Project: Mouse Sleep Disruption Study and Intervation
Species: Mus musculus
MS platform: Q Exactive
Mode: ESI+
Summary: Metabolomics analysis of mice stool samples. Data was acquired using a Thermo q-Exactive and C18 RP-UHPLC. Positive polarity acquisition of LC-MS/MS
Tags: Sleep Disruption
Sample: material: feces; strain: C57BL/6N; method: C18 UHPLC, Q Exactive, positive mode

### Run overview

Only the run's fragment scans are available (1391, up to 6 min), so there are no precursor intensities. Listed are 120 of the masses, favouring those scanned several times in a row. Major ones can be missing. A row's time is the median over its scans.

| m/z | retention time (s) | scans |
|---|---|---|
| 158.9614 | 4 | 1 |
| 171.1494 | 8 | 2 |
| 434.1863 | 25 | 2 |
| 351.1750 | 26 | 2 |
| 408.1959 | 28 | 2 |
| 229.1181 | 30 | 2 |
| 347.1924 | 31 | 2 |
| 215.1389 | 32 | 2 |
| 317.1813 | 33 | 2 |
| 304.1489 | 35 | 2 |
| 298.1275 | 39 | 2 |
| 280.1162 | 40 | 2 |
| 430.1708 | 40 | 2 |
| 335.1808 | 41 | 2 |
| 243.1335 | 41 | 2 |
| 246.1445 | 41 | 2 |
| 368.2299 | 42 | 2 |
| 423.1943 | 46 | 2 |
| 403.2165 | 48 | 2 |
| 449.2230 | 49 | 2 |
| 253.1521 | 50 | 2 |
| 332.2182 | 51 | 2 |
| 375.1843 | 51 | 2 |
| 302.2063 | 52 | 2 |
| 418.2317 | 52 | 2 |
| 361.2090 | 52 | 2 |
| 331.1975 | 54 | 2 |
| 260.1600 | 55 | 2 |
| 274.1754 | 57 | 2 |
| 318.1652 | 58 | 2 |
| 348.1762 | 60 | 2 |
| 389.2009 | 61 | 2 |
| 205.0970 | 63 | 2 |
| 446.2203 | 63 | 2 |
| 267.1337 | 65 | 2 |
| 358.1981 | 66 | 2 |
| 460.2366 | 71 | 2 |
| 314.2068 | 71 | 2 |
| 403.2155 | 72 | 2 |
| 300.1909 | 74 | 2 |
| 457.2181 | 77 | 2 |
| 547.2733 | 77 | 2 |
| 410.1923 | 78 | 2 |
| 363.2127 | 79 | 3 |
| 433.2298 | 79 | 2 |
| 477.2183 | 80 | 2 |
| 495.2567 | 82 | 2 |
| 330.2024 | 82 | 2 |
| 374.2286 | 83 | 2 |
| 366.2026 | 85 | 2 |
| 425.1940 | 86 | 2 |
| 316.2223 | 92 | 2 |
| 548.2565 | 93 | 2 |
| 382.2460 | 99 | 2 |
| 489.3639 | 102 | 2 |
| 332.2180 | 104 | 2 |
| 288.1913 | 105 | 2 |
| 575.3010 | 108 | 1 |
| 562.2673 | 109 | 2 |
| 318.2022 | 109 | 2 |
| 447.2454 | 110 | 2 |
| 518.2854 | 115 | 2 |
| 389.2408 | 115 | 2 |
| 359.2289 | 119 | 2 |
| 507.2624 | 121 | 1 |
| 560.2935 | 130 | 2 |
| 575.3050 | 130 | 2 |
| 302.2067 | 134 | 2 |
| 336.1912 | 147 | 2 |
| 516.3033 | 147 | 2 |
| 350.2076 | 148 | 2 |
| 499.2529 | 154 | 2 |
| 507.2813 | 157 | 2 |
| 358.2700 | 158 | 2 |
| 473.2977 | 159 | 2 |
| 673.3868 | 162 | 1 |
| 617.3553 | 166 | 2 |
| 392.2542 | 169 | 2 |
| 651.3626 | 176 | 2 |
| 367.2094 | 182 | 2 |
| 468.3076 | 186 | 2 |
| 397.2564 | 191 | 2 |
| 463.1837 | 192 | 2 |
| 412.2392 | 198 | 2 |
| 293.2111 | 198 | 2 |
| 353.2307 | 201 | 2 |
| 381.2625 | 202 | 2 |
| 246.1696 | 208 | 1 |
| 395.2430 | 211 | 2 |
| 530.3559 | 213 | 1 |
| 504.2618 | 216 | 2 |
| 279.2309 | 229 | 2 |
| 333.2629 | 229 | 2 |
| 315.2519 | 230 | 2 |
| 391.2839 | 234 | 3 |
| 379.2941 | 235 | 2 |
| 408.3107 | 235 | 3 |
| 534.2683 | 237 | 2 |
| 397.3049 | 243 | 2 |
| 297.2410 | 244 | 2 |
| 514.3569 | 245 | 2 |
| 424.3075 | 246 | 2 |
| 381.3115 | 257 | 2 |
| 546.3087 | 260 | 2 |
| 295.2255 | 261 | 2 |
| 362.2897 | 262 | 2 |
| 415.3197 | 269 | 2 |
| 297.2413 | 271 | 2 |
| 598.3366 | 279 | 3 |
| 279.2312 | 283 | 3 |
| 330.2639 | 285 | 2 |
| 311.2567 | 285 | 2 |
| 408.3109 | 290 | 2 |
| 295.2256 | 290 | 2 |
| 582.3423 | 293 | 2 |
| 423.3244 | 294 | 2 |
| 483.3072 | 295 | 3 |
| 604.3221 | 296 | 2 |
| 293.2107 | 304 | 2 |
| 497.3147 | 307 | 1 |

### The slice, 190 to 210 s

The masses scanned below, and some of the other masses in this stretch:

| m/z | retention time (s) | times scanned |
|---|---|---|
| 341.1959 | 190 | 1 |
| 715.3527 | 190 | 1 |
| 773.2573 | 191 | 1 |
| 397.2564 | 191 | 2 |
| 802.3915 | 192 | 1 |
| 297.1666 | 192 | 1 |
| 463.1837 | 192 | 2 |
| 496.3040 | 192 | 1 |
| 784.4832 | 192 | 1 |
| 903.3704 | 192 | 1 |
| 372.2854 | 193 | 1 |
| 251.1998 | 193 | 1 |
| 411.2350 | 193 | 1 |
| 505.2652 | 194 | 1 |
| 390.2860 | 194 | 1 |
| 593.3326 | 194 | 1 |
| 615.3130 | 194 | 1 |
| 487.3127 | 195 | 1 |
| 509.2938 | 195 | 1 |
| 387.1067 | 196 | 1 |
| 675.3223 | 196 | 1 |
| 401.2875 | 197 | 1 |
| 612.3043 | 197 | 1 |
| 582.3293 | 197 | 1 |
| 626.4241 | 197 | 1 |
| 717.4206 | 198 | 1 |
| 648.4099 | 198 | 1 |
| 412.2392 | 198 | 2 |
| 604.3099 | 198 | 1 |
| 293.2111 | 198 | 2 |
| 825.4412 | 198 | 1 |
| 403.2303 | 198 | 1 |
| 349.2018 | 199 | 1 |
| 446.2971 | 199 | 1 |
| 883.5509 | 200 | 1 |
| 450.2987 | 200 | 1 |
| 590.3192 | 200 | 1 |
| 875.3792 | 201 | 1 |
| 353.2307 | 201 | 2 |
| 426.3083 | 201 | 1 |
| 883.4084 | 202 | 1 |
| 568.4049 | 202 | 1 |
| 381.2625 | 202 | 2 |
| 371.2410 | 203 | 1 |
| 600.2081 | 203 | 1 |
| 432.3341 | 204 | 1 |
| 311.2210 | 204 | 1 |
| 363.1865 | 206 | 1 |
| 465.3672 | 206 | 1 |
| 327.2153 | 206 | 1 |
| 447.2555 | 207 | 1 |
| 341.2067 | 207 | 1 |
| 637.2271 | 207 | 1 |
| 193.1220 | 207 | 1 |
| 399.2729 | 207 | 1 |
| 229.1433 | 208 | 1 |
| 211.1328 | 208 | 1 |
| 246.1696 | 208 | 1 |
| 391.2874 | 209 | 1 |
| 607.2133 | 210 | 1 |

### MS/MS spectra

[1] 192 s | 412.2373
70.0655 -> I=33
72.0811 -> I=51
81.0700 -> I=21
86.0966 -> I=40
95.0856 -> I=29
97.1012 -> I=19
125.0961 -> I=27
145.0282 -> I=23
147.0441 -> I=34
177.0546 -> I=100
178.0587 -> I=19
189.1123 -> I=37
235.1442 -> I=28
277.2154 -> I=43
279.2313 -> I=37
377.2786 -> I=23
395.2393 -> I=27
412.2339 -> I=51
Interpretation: Fragments with one fitting formula: 97.1012 C7H13+, 95.0856 C7H11+, 86.0966 C5H12N+, 81.0700 C6H9+, 72.0811 C4H10N+, 70.0655 C4H8N+. Commonly read as 86.0966 (leucine or isoleucine immonium), 70.0655 (proline immonium), though other structures fit.

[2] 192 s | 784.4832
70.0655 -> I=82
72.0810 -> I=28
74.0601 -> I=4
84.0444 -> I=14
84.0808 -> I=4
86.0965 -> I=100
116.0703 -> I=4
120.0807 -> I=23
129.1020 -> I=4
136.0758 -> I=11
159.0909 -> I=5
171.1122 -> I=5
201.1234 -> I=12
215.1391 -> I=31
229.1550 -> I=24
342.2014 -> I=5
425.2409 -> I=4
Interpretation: Fragments with one fitting formula: 136.0758 C8H10NO+, 86.0965 C5H12N+, 84.0444 C4H6NO+, 72.0810 C4H10N+, 70.0655 C4H8N+. Commonly read as 86.0965 (leucine or isoleucine immonium), 70.0655 (proline immonium), though other structures fit.

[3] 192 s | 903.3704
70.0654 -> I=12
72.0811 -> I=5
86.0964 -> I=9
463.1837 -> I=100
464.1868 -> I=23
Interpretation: Fragments with one fitting formula: 86.0964 C5H12N+, 72.0811 C4H10N+, 70.0654 C4H8N+.

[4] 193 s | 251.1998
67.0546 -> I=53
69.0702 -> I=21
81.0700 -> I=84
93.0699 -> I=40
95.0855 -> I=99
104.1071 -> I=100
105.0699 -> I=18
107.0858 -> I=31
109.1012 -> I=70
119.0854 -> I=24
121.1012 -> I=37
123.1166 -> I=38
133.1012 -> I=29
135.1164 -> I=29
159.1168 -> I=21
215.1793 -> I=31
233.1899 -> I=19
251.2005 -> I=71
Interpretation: The ion is C16H27O2+. Confidence 1.00.
Peak assignments:
- 67.0546 = C5H7+
- 69.0702 = C5H9+
- 81.0700 = C6H9+
- 93.0699 = C7H9+
- 95.0855 = C7H11+
- 105.0699 = C8H9+
- 107.0858 = C8H11+
- 109.1012 = C8H13+
- 119.0854 = C9H11+
- 121.1012 = C9H13+
- 123.1166 = C9H15+
- 133.1012 = C10H13+
- 135.1164 = C10H15+
- 215.1793 = C16H23+
- 233.1899 = C16H25O+
- 251.2005 = C16H27O2+ precursor

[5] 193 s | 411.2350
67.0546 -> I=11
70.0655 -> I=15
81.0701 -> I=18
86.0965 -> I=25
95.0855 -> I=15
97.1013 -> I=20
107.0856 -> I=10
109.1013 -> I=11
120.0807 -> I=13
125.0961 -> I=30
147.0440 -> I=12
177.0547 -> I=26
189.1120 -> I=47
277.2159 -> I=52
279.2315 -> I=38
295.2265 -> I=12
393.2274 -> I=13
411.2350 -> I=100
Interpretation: Fragments with one fitting formula: 109.1013 C8H13+, 107.0856 C8H11+, 97.1013 C7H13+, 95.0855 C7H11+, 86.0965 C5H12N+, 81.0701 C6H9+, 70.0655 C4H8N+, 67.0546 C5H7+. Commonly read as 86.0965 (leucine or isoleucine immonium), 70.0655 (proline immonium), though other structures fit.

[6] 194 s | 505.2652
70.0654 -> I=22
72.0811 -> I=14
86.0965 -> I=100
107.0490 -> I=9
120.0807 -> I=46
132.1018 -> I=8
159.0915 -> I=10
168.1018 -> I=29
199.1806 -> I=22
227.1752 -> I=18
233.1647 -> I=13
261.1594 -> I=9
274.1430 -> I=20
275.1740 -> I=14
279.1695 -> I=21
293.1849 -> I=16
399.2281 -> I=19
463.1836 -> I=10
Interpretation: Ion C25H37N4O7+, likely [M+H]+ of C25H36N4O7; structure open. This scan alone may not settle the call. Confidence 0.74.
Peak assignments:
- 70.0654 = C4H8N+
- 72.0811 = C4H10N+
- 86.0965 = C5H12N+
- 107.0490 = C7H7O+
- 132.1018 = C6H14NO2+
- 159.0915 = C10H11N2+
- 168.1018 = C9H14NO2+
- 199.1806 = C11H23N2O+
- 227.1752 = C12H23N2O2+
- 233.1647 = C14H21N2O+
- 261.1594 = C15H21N2O2+
- 274.1430 = C16H20NO3+
- 275.1740 = C16H23N2O2+
- 279.1695 = C15H23N2O3+
- 293.1849 = C16H25N2O3+
- 399.2281 = C23H31N2O4+

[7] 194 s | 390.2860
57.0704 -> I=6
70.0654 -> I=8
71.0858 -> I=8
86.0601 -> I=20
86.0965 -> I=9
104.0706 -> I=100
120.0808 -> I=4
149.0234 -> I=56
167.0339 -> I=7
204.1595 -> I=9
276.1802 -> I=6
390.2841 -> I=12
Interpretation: Fragments with one fitting formula: 104.0706 C4H10NO2+, 86.0965 C5H12N+, 86.0601 C4H8NO+, 71.0858 C5H11+, 70.0654 C4H8N+, 57.0704 C4H9+.

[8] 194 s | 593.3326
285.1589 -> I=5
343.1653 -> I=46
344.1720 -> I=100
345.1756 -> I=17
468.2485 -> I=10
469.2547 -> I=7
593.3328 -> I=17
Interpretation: Ion C33H45N4O6+, likely [M+H]+ of C33H44N4O6; structure open. Confidence 0.74. Likely class: Tetrapyrroles and derivatives.
Possible structures for C33H44N4O6 [M+H]+ (probability):
- CCC1=C(C)C(Cc2[nH]c(C=C3N=C(CC4NC(=O)C(C)C4CC)C(C)=C3CCC(=O)O)c(CCC(=O)O)c2C)NC1=O (in silico): 0.16
- something else: 0.84
Peak assignments:
- 285.1589 = C17H21N2O2+
- 343.1653 = C19H23N2O4+
- 344.1720 = C19H24N2O4+•
- 468.2485 = C26H34N3O5+
- 593.3328 = C33H45N4O6+ precursor

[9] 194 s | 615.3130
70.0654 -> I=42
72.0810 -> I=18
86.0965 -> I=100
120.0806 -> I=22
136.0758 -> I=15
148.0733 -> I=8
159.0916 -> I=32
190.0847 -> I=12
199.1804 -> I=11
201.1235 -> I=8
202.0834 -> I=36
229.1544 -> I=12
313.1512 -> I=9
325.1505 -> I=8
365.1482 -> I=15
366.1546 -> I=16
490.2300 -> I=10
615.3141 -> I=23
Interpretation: Appears at about the same time as scan 8, and the two masses fit one molecule, C33H44N4O6, as [M+H]+ there and [M+Na]+ here. Tentatively Urobilinogen, CCC1=C(C)C(Cc2[nH]c(Cc3[nH]c(CC4NC(=O)C(C)=C4CC)c(C)c3CCC(=O)O)c(CCC(=O)O)c2C)NC1=O (C33H44N4O6, [M+Na]+). Confidence 0.55. Likely class: Tetrapyrroles and derivatives.
Possible structures for C33H44N4O6 [M+Na]+ (probability):
- Urobilinogen, CCC1=C(C)C(Cc2[nH]c(Cc3[nH]c(CC4NC(=O)C(C)=C4CC)c(C)c3CCC(=O)O)c(CCC(=O)O)c2C)NC1=O: 0.55
- CCC1=C(C)C(Cc2[nH]c(Cc3[nH]c(CC4NC(=O)C(CC)=C4C)c(C)c3CCC(=O)O)c(CCC(=O)O)c2C)NC1=O: 0.09
- something else: 0.36
Peak assignments:
- 70.0654 = C4H8N+
- 72.0810 = C4H10N+
- 86.0965 = C5H12N+
- 136.0758 = C8H10NO+
- 148.0733 = C7H11NNaO+
- 159.0916 = C10H11N2+
- 199.1804 = C11H23N2O+
- 201.1235 = C9H17N2O3+
- 229.1544 = C11H21N2O3+
- 490.2300 = C26H33N3NaO5+
- 615.3141 = C33H44N4NaO6+ precursor

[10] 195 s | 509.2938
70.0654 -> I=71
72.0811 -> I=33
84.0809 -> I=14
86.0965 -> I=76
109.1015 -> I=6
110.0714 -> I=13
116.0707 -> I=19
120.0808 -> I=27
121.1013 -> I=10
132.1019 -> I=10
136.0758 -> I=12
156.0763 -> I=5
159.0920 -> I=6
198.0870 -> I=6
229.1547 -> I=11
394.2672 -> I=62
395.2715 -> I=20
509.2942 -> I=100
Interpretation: Ion C23H42N4NaO7+, likely [M+Na]+ of C23H42N4O7; structure open. This ion alone may not settle the call. Confidence 0.92.
Peak assignments:
- 70.0654 = C4H8N+
- 72.0811 = C4H10N+
- 84.0809 = C5H10N+
- 86.0965 = C5H12N+
- 109.1015 = C8H13+
- 110.0714 = C5H8N3+
- 116.0707 = C5H10NO2+
- 121.1013 = C9H13+
- 132.1019 = C6H14NO2+
- 136.0758 = C8H10NO+
- 156.0763 = C6H10N3O2+
- 159.0920 = C10H11N2+
- 198.0870 = C8H12N3O3+
- 229.1547 = C11H21N2O3+
- 394.2672 = C19H37N3NaO4+
- 509.2942 = C23H42N4NaO7+ precursor

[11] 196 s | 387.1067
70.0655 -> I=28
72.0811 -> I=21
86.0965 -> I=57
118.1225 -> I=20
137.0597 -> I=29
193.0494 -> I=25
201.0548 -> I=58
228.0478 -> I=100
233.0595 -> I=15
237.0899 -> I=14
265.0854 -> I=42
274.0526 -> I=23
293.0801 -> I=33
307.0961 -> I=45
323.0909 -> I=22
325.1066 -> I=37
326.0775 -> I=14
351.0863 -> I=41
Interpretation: Losses from the precursor: 2 H2O to 351.0863, CH2O2 + H2O to 323.0909. Fragments with one fitting formula: 118.1225 C6H16NO+, 86.0965 C5H12N+, 72.0811 C4H10N+, 70.0655 C4H8N+. Commonly read as 86.0965 (leucine or isoleucine immonium), 70.0655 (proline immonium), though other structures fit.

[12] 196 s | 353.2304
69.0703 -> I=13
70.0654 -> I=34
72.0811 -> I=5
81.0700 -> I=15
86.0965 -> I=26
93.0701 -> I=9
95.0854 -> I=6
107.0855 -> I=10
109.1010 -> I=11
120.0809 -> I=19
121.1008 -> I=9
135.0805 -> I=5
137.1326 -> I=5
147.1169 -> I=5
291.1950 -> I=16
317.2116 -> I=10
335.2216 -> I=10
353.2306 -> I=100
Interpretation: Losses from the precursor: H2O to 335.2216. Fragments with one fitting formula: 147.1169 C11H15+, 137.1326 C10H17+, 121.1008 C9H13+, 109.1010 C8H13+, 107.0855 C8H11+, 95.0854 C7H11+, 93.0701 C7H9+, 86.0965 C5H12N+, 81.0700 C6H9+, 72.0811 C4H10N+, 70.0654 C4H8N+, 69.0703 C5H9+. Commonly read as 86.0965 (leucine or isoleucine immonium), 70.0654 (proline immonium), though other structures fit.

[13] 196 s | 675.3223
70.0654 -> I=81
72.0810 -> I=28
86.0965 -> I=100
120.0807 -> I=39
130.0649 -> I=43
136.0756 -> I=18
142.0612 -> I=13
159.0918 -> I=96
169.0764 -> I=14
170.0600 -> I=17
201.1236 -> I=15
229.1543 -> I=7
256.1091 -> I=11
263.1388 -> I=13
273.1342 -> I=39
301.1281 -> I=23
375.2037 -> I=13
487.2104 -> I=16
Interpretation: Fragments with one fitting formula: 159.0918 C10H11N2+, 130.0649 C9H8N+, 86.0965 C5H12N+, 72.0810 C4H10N+, 70.0654 C4H8N+. Commonly read as 159.0918 (tryptophan immonium), 130.0649 (indole methylene), 86.0965 (leucine or isoleucine immonium), though other structures fit.

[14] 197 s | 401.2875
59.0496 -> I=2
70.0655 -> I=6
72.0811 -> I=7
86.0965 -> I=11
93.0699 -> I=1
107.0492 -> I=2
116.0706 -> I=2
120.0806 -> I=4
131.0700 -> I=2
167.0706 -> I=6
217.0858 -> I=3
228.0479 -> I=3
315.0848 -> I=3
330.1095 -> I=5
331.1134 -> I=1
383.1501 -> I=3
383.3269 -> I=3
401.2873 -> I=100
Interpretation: Fragments with one fitting formula: 116.0706 C5H10NO2+, 93.0699 C7H9+, 86.0965 C5H12N+, 72.0811 C4H10N+, 70.0655 C4H8N+, 59.0496 C3H7O+. Commonly read as 86.0965 (leucine or isoleucine immonium), 70.0655 (proline immonium), though other structures fit.

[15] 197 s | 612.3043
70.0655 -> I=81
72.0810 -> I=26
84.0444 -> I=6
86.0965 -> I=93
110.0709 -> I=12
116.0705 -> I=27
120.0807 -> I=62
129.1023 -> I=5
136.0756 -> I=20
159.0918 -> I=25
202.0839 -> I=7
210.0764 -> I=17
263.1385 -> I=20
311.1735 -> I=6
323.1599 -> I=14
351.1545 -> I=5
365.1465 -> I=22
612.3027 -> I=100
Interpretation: Ion C34H43N3NaO6+, likely [M+Na]+ of C34H43N3O6; structure open. This ion alone may not settle the call. Confidence 0.77.
Peak assignments:
- 70.0655 = C4H8N+
- 72.0810 = C4H10N+
- 84.0444 = C4H6NO+
- 86.0965 = C5H12N+
- 110.0709 = C5H8N3+
- 116.0705 = C5H10NO2+
- 136.0756 = C8H10NO+
- 159.0918 = C10H11N2+
- 202.0839 = C10H13NNaO2+
- 210.0764 = C10H12NO4+
- 263.1385 = C14H19N2O3+
- 365.1465 = C19H22N2NaO4+
- 612.3027 = C34H43N3NaO6+ precursor

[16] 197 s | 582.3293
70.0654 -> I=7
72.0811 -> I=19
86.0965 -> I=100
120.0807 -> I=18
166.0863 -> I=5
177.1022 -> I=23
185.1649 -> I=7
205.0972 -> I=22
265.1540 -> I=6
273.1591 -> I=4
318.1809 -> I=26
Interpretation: Ion C31H44N5O6+, likely [M+H]+ of C31H43N5O6; structure open. Confidence 1.00.
Possible structures for C31H43N5O6 [M+H]+ (probability):
- CCC(C)C(NC(=O)C(Cc1ccccc1)NC(=O)CN)C(=O)NC(C(=O)NC(Cc1ccccc1)C(=O)O)C(C)C (in silico): 0.20
- something else: 0.80
Peak assignments:
- 70.0654 = C4H8N+
- 72.0811 = C4H10N+
- 86.0965 = C5H12N+
- 166.0863 = C9H12NO2+
- 177.1022 = C10H13N2O+
- 185.1649 = C10H21N2O+
- 205.0972 = C11H13N2O2+
- 265.1540 = C14H21N2O3+
- 273.1591 = C16H21N2O2+
- 318.1809 = C17H24N3O3+

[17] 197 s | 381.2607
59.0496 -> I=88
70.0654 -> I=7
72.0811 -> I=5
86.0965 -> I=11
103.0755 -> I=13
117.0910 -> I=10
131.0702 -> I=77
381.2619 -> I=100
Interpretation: Fragments with one fitting formula: 86.0965 C5H12N+, 72.0811 C4H10N+, 70.0654 C4H8N+, 59.0496 C3H7O+.

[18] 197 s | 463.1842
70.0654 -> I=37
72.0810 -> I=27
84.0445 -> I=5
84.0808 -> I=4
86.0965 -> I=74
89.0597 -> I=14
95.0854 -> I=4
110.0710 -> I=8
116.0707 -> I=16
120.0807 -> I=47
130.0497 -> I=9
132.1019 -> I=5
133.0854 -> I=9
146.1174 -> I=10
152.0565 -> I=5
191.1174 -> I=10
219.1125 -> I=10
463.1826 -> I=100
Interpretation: Tentatively Diferuloyl putrescine, COc1cc(C=CC(=O)NCCCCNC(=O)C=Cc2ccc(O)c(OC)c2)ccc1O (C24H28N2O6, [M+Na]+). This scan alone may not settle the call. Confidence 0.58.
Possible structures for C24H28N2O6 [M+Na]+ (probability):
- Diferuloyl putrescine, COc1cc(C=CC(=O)NCCCCNC(=O)C=Cc2ccc(O)c(OC)c2)ccc1O: 0.58
- COc1ccc(C=CC(=O)NCCCCNC(=O)C=Cc2ccc(OC)c(O)c2)cc1O: 0.04
- something else: 0.38
Peak assignments:
- 70.0654 = C4H8N+
- 72.0810 = C4H10N+
- 84.0445 = C4H6NO+
- 84.0808 = C5H10N+
- 86.0965 = C5H12N+
- 95.0854 = C7H11+
- 116.0707 = C5H10NO2+
- 130.0497 = C5H8NO3+
- 132.1019 = C6H14NO2+
- 146.1174 = C7H16NO2+
- 191.1174 = C11H15N2O+
- 219.1125 = C12H15N2O2+
- 463.1826 = C24H28N2NaO6+ precursor

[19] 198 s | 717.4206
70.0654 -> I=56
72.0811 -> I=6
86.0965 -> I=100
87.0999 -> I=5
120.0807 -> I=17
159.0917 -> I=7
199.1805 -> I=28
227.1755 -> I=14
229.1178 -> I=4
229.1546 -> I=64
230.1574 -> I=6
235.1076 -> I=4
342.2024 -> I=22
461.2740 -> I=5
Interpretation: Ion C36H57N6O9+, likely [M+H]+ of C36H56N6O9; structure open. Confidence 0.80.
Peak assignments:
- 70.0654 = C4H8N+
- 72.0811 = C4H10N+
- 86.0965 = C5H12N+
- 159.0917 = C10H11N2+
- 199.1805 = C11H23N2O+
- 227.1755 = C12H23N2O2+
- 229.1178 = C10H17N2O4+
- 229.1546 = C11H21N2O3+
- 235.1076 = C12H15N2O3+
- 342.2024 = C16H28N3O5+

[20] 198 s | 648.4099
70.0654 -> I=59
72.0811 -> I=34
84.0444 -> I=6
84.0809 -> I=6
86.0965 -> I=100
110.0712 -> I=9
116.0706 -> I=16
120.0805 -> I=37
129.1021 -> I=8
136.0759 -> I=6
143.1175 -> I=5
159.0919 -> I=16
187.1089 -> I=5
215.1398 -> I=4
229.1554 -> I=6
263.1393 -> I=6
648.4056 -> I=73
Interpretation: Fragments with one fitting formula: 159.0919 C10H11N2+, 136.0759 C8H10NO+, 116.0706 C5H10NO2+, 86.0965 C5H12N+, 84.0809 C5H10N+, 84.0444 C4H6NO+, 72.0811 C4H10N+, 70.0654 C4H8N+. Commonly read as 159.0919 (tryptophan immonium), 86.0965 (leucine or isoleucine immonium), 70.0654 (proline immonium), though other structures fit.

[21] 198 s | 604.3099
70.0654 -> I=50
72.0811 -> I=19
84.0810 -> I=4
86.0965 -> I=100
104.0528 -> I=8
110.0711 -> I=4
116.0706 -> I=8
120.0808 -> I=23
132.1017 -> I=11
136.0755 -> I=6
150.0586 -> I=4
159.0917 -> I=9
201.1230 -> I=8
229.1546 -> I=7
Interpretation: Appears at about the same time as scan 16, and the two masses fit one molecule, C31H43N5O6, as [M+H]+ there and [M+Na]+ here. So this ion is probably C31H43N5NaO6+.
Peak assignments:
- 70.0654 = C4H8N+
- 72.0811 = C4H10N+
- 84.0810 = C5H10N+
- 86.0965 = C5H12N+
- 110.0711 = C5H8N3+
- 116.0706 = C5H10NO2+
- 132.1017 = C6H14NO2+
- 136.0755 = C8H10NO+
- 159.0917 = C10H11N2+
- 201.1230 = C9H17N2O3+
- 229.1546 = C11H21N2O3+

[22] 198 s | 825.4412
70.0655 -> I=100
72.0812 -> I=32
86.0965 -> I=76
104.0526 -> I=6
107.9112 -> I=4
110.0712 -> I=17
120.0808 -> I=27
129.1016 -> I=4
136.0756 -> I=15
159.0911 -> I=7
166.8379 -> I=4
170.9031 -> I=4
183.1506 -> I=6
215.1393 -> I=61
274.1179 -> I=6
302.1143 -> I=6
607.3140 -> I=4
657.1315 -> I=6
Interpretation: Fragments with one fitting formula: 159.0911 C10H11N2+, 86.0965 C5H12N+, 72.0812 C4H10N+, 70.0655 C4H8N+. Commonly read as 86.0965 (leucine or isoleucine immonium), 70.0655 (proline immonium), though other structures fit.

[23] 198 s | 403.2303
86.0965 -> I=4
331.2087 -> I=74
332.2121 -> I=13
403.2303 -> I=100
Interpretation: Ion C18H36NaO8+, likely [M+Na]+ of C18H36O8; structure open. This scan alone may not settle the call. Confidence 0.78.
Possible structures for C18H36O8 [M+Na]+ (probability):
- CC(O)COC(C)COC(C)COC(C)COC(C)COCCC(=O)O: 0.23
- CCC(C)COCCOCCOCCOCCOCCOCCC(=O)O: 0.09
- something else: 0.68
Peak assignments:
- 331.2087 = C15H32NaO6+
- 403.2303 = C18H36NaO8+ precursor

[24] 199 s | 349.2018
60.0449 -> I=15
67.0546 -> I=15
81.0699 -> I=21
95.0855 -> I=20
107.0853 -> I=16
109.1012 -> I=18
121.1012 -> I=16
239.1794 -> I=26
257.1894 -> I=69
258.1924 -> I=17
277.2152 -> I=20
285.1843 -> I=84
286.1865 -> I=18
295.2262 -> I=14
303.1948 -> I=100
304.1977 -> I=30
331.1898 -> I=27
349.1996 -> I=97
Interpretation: Fragments with one fitting formula: 121.1012 C9H13+, 109.1012 C8H13+, 107.0853 C8H11+, 95.0855 C7H11+, 81.0699 C6H9+, 67.0546 C5H7+, 60.0449 C2H6NO+.

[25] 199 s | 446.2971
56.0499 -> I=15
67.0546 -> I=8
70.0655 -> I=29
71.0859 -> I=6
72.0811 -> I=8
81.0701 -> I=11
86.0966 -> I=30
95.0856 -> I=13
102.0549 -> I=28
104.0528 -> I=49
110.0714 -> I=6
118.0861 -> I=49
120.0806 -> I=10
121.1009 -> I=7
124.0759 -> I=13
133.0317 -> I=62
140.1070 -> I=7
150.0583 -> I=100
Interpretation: Fragments with one fitting formula: 124.0759 C7H10NO+, 121.1009 C9H13+, 118.0861 C5H12NO2+, 102.0549 C4H8NO2+, 95.0856 C7H11+, 86.0966 C5H12N+, 81.0701 C6H9+, 72.0811 C4H10N+, 71.0859 C5H11+, 70.0655 C4H8N+, 67.0546 C5H7+, 56.0499 C3H6N+. Commonly read as 86.0966 (leucine or isoleucine immonium), 70.0655 (proline immonium), though other structures fit.

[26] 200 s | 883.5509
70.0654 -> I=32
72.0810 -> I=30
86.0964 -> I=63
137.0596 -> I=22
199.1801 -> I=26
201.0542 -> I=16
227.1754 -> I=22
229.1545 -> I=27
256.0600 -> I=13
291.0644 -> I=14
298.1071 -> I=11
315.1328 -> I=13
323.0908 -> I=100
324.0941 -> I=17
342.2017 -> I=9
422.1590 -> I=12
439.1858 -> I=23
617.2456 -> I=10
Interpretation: Fragments with one fitting formula: 86.0964 C5H12N+, 72.0810 C4H10N+, 70.0654 C4H8N+. Commonly read as 86.0964 (leucine or isoleucine immonium), 70.0654 (proline immonium), though other structures fit.

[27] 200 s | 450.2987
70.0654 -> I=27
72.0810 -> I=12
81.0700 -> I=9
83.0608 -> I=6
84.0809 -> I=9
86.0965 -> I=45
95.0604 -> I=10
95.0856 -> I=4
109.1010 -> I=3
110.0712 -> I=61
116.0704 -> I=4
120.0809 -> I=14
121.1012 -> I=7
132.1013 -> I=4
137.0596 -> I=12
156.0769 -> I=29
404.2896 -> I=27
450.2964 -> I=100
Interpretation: Tentative composition C24H40N3O5+. Confidence 0.58.
Peak assignments:
- 70.0654 = C4H8N+
- 72.0810 = C4H10N+
- 81.0700 = C6H9+
- 83.0608 = C4H7N2+
- 84.0809 = C5H10N+
- 86.0965 = C5H12N+
- 95.0604 = C5H7N2+
- 95.0856 = C7H11+
- 109.1010 = C8H13+
- 110.0712 = C5H8N3+
- 116.0704 = C5H10NO2+
- 121.1012 = C9H13+
- 132.1013 = C6H14NO2+
- 137.0596 = C8H9O2+
- 156.0769 = C6H10N3O2+
- 404.2896 = C23H38N3O3+
- 450.2964 = C24H40N3O5+ precursor

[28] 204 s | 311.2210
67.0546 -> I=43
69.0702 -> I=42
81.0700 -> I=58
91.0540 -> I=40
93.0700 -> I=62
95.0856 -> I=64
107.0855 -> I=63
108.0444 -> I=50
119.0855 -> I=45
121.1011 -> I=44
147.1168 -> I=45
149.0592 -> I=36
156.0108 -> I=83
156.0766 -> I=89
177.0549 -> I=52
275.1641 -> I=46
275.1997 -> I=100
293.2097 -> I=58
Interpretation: Losses from the precursor: H2O to 293.2097, 2 H2O to 275.1997. Fragments with one fitting formula: 147.1168 C11H15+, 121.1011 C9H13+, 119.0855 C9H11+, 107.0855 C8H11+, 95.0856 C7H11+, 93.0700 C7H9+, 91.0540 C7H7+, 81.0700 C6H9+, 69.0702 C5H9+, 67.0546 C5H7+. Commonly read as 91.0540 (benzyl or tropylium), though other structures fit.

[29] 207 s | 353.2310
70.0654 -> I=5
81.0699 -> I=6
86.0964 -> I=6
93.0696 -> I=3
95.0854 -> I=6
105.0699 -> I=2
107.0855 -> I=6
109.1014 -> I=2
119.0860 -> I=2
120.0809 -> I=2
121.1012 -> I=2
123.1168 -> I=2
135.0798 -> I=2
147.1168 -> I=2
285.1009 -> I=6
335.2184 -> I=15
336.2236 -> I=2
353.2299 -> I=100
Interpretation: Fragments with one fitting formula: 147.1168 C11H15+, 123.1168 C9H15+, 121.1012 C9H13+, 119.0860 C9H11+, 109.1014 C8H13+, 107.0855 C8H11+, 105.0699 C8H9+, 95.0854 C7H11+, 93.0696 C7H9+, 86.0964 C5H12N+, 81.0699 C6H9+, 70.0654 C4H8N+. Commonly read as 86.0964 (leucine or isoleucine immonium), 70.0654 (proline immonium), though other structures fit.

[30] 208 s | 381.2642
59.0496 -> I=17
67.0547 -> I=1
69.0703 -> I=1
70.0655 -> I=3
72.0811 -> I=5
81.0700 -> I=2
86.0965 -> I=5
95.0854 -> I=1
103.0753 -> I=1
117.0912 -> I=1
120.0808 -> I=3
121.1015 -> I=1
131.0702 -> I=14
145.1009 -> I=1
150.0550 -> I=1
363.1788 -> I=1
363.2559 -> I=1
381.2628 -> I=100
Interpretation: Fragments with one fitting formula: 145.1009 C11H13+, 121.1015 C9H13+, 117.0912 C6H13O2+, 95.0854 C7H11+, 86.0965 C5H12N+, 81.0700 C6H9+, 72.0811 C4H10N+, 70.0655 C4H8N+, 69.0703 C5H9+, 67.0547 C5H7+, 59.0496 C3H7O+. Commonly read as 86.0965 (leucine or isoleucine immonium), 70.0655 (proline immonium), though other structures fit.

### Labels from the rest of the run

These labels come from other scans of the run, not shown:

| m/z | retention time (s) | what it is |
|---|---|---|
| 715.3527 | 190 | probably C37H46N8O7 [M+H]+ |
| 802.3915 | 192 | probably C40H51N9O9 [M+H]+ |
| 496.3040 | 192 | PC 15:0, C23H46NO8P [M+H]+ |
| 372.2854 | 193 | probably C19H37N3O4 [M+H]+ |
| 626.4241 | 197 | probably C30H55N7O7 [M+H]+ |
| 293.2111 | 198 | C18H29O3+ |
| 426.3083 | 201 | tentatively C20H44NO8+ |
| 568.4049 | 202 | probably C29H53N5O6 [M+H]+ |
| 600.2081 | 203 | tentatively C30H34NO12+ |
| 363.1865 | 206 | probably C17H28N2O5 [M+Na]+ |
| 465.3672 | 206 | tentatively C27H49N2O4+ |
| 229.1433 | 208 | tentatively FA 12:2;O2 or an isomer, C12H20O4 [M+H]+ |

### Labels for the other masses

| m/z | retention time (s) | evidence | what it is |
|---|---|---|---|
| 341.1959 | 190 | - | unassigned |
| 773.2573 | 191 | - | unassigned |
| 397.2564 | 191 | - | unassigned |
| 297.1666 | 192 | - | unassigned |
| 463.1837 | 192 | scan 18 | tentatively Diferuloyl putrescine, C24H28N2O6 [M+Na]+ |
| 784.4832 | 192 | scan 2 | unassigned |
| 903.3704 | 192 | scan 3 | unassigned |
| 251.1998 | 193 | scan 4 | C16H27O2+ |
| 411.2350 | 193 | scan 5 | unassigned |
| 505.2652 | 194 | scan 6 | probably C25H36N4O7 [M+H]+ |
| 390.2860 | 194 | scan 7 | unassigned |
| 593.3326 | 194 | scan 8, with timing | probably [M+H]+ of the molecule that gives 615.3130 (tentatively Urobilinogen) |
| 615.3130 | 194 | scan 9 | tentatively Urobilinogen, C33H44N4O6 [M+Na]+ |
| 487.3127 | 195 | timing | probably [M+H]+ of the molecule that gives 509.2938 (C23H42N4O7) |
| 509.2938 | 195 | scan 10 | probably C23H42N4O7 [M+Na]+ |
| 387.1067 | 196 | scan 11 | unassigned |
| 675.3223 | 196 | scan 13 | unassigned |
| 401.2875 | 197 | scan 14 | unassigned |
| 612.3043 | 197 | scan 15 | probably C34H43N3O6 [M+Na]+ |
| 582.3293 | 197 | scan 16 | probably C31H43N5O6 [M+H]+ |
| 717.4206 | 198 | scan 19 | probably C36H56N6O9 [M+H]+ |
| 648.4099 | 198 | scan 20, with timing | probably [M+Na]+ of the molecule that gives 626.4241 (C30H55N7O7) |
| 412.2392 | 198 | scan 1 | unassigned |
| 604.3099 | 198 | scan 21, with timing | probably [M+Na]+ of the molecule that gives 582.3293 (C31H43N5O6) |
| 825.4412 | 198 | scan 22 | unassigned |
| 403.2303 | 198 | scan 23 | probably C18H36O8 [M+Na]+ |
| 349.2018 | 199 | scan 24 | unassigned |
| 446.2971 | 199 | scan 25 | unassigned |
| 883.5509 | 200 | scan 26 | unassigned |
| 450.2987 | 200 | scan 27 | tentatively C24H40N3O5+ |
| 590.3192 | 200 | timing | probably [M+H]+ of the molecule that gives 612.3043 (C34H43N3O6) |
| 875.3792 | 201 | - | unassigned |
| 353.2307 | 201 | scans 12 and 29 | unassigned |
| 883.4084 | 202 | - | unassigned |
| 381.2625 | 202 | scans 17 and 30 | unassigned |
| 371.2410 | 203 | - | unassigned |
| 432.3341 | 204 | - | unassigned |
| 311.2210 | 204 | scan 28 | unassigned |
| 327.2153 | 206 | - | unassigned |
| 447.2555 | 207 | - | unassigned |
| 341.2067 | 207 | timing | probably [M+H]+ of the molecule that gives 363.1865 (C17H28N2O5) |
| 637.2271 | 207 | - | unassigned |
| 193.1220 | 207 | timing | probably [M+H-2H2O]+ of the molecule that gives 229.1433 (tentatively FA 12:2;O2 or an isomer) |
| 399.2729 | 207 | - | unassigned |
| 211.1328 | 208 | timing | probably [M+H-H2O]+ of the molecule that gives 229.1433 (tentatively FA 12:2;O2 or an isomer) |
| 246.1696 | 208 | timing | probably [M+NH4]+ of the molecule that gives 229.1433 (tentatively FA 12:2;O2 or an isomer) |
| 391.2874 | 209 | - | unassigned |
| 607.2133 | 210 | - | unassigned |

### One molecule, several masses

- At 194 s, 2 masses probably come from one molecule, tentatively Urobilinogen (C33H44N4O6): 615.3130 [M+Na]+ and 593.3326 [M+H]+.
- At 195 s, 2 masses probably come from one molecule, C23H42N4O7: 509.2938 [M+Na]+ and 487.3127 [M+H]+.
- At 197 s, 2 masses probably come from one molecule, C34H43N3O6: 612.3043 [M+Na]+ and 590.3192 [M+H]+.
- At 197 s, 2 masses probably come from one molecule, C31H43N5O6: 582.3293 [M+H]+ and 604.3099 [M+Na]+.
- At 197 s, 2 masses probably come from one molecule, C30H55N7O7: 626.4241 [M+H]+ and 648.4099 [M+Na]+.
- At 206 s, 2 masses probably come from one molecule, C17H28N2O5: 363.1865 [M+Na]+ and 341.2067 [M+H]+.
- At 208 s, 4 masses probably come from one molecule, tentatively FA 12:2;O2 or an isomer (C12H20O4): 229.1433 [M+H]+, 246.1696 [M+NH4]+, 211.1328 [M+H-H2O]+ and 193.1220 [M+H-2H2O]+.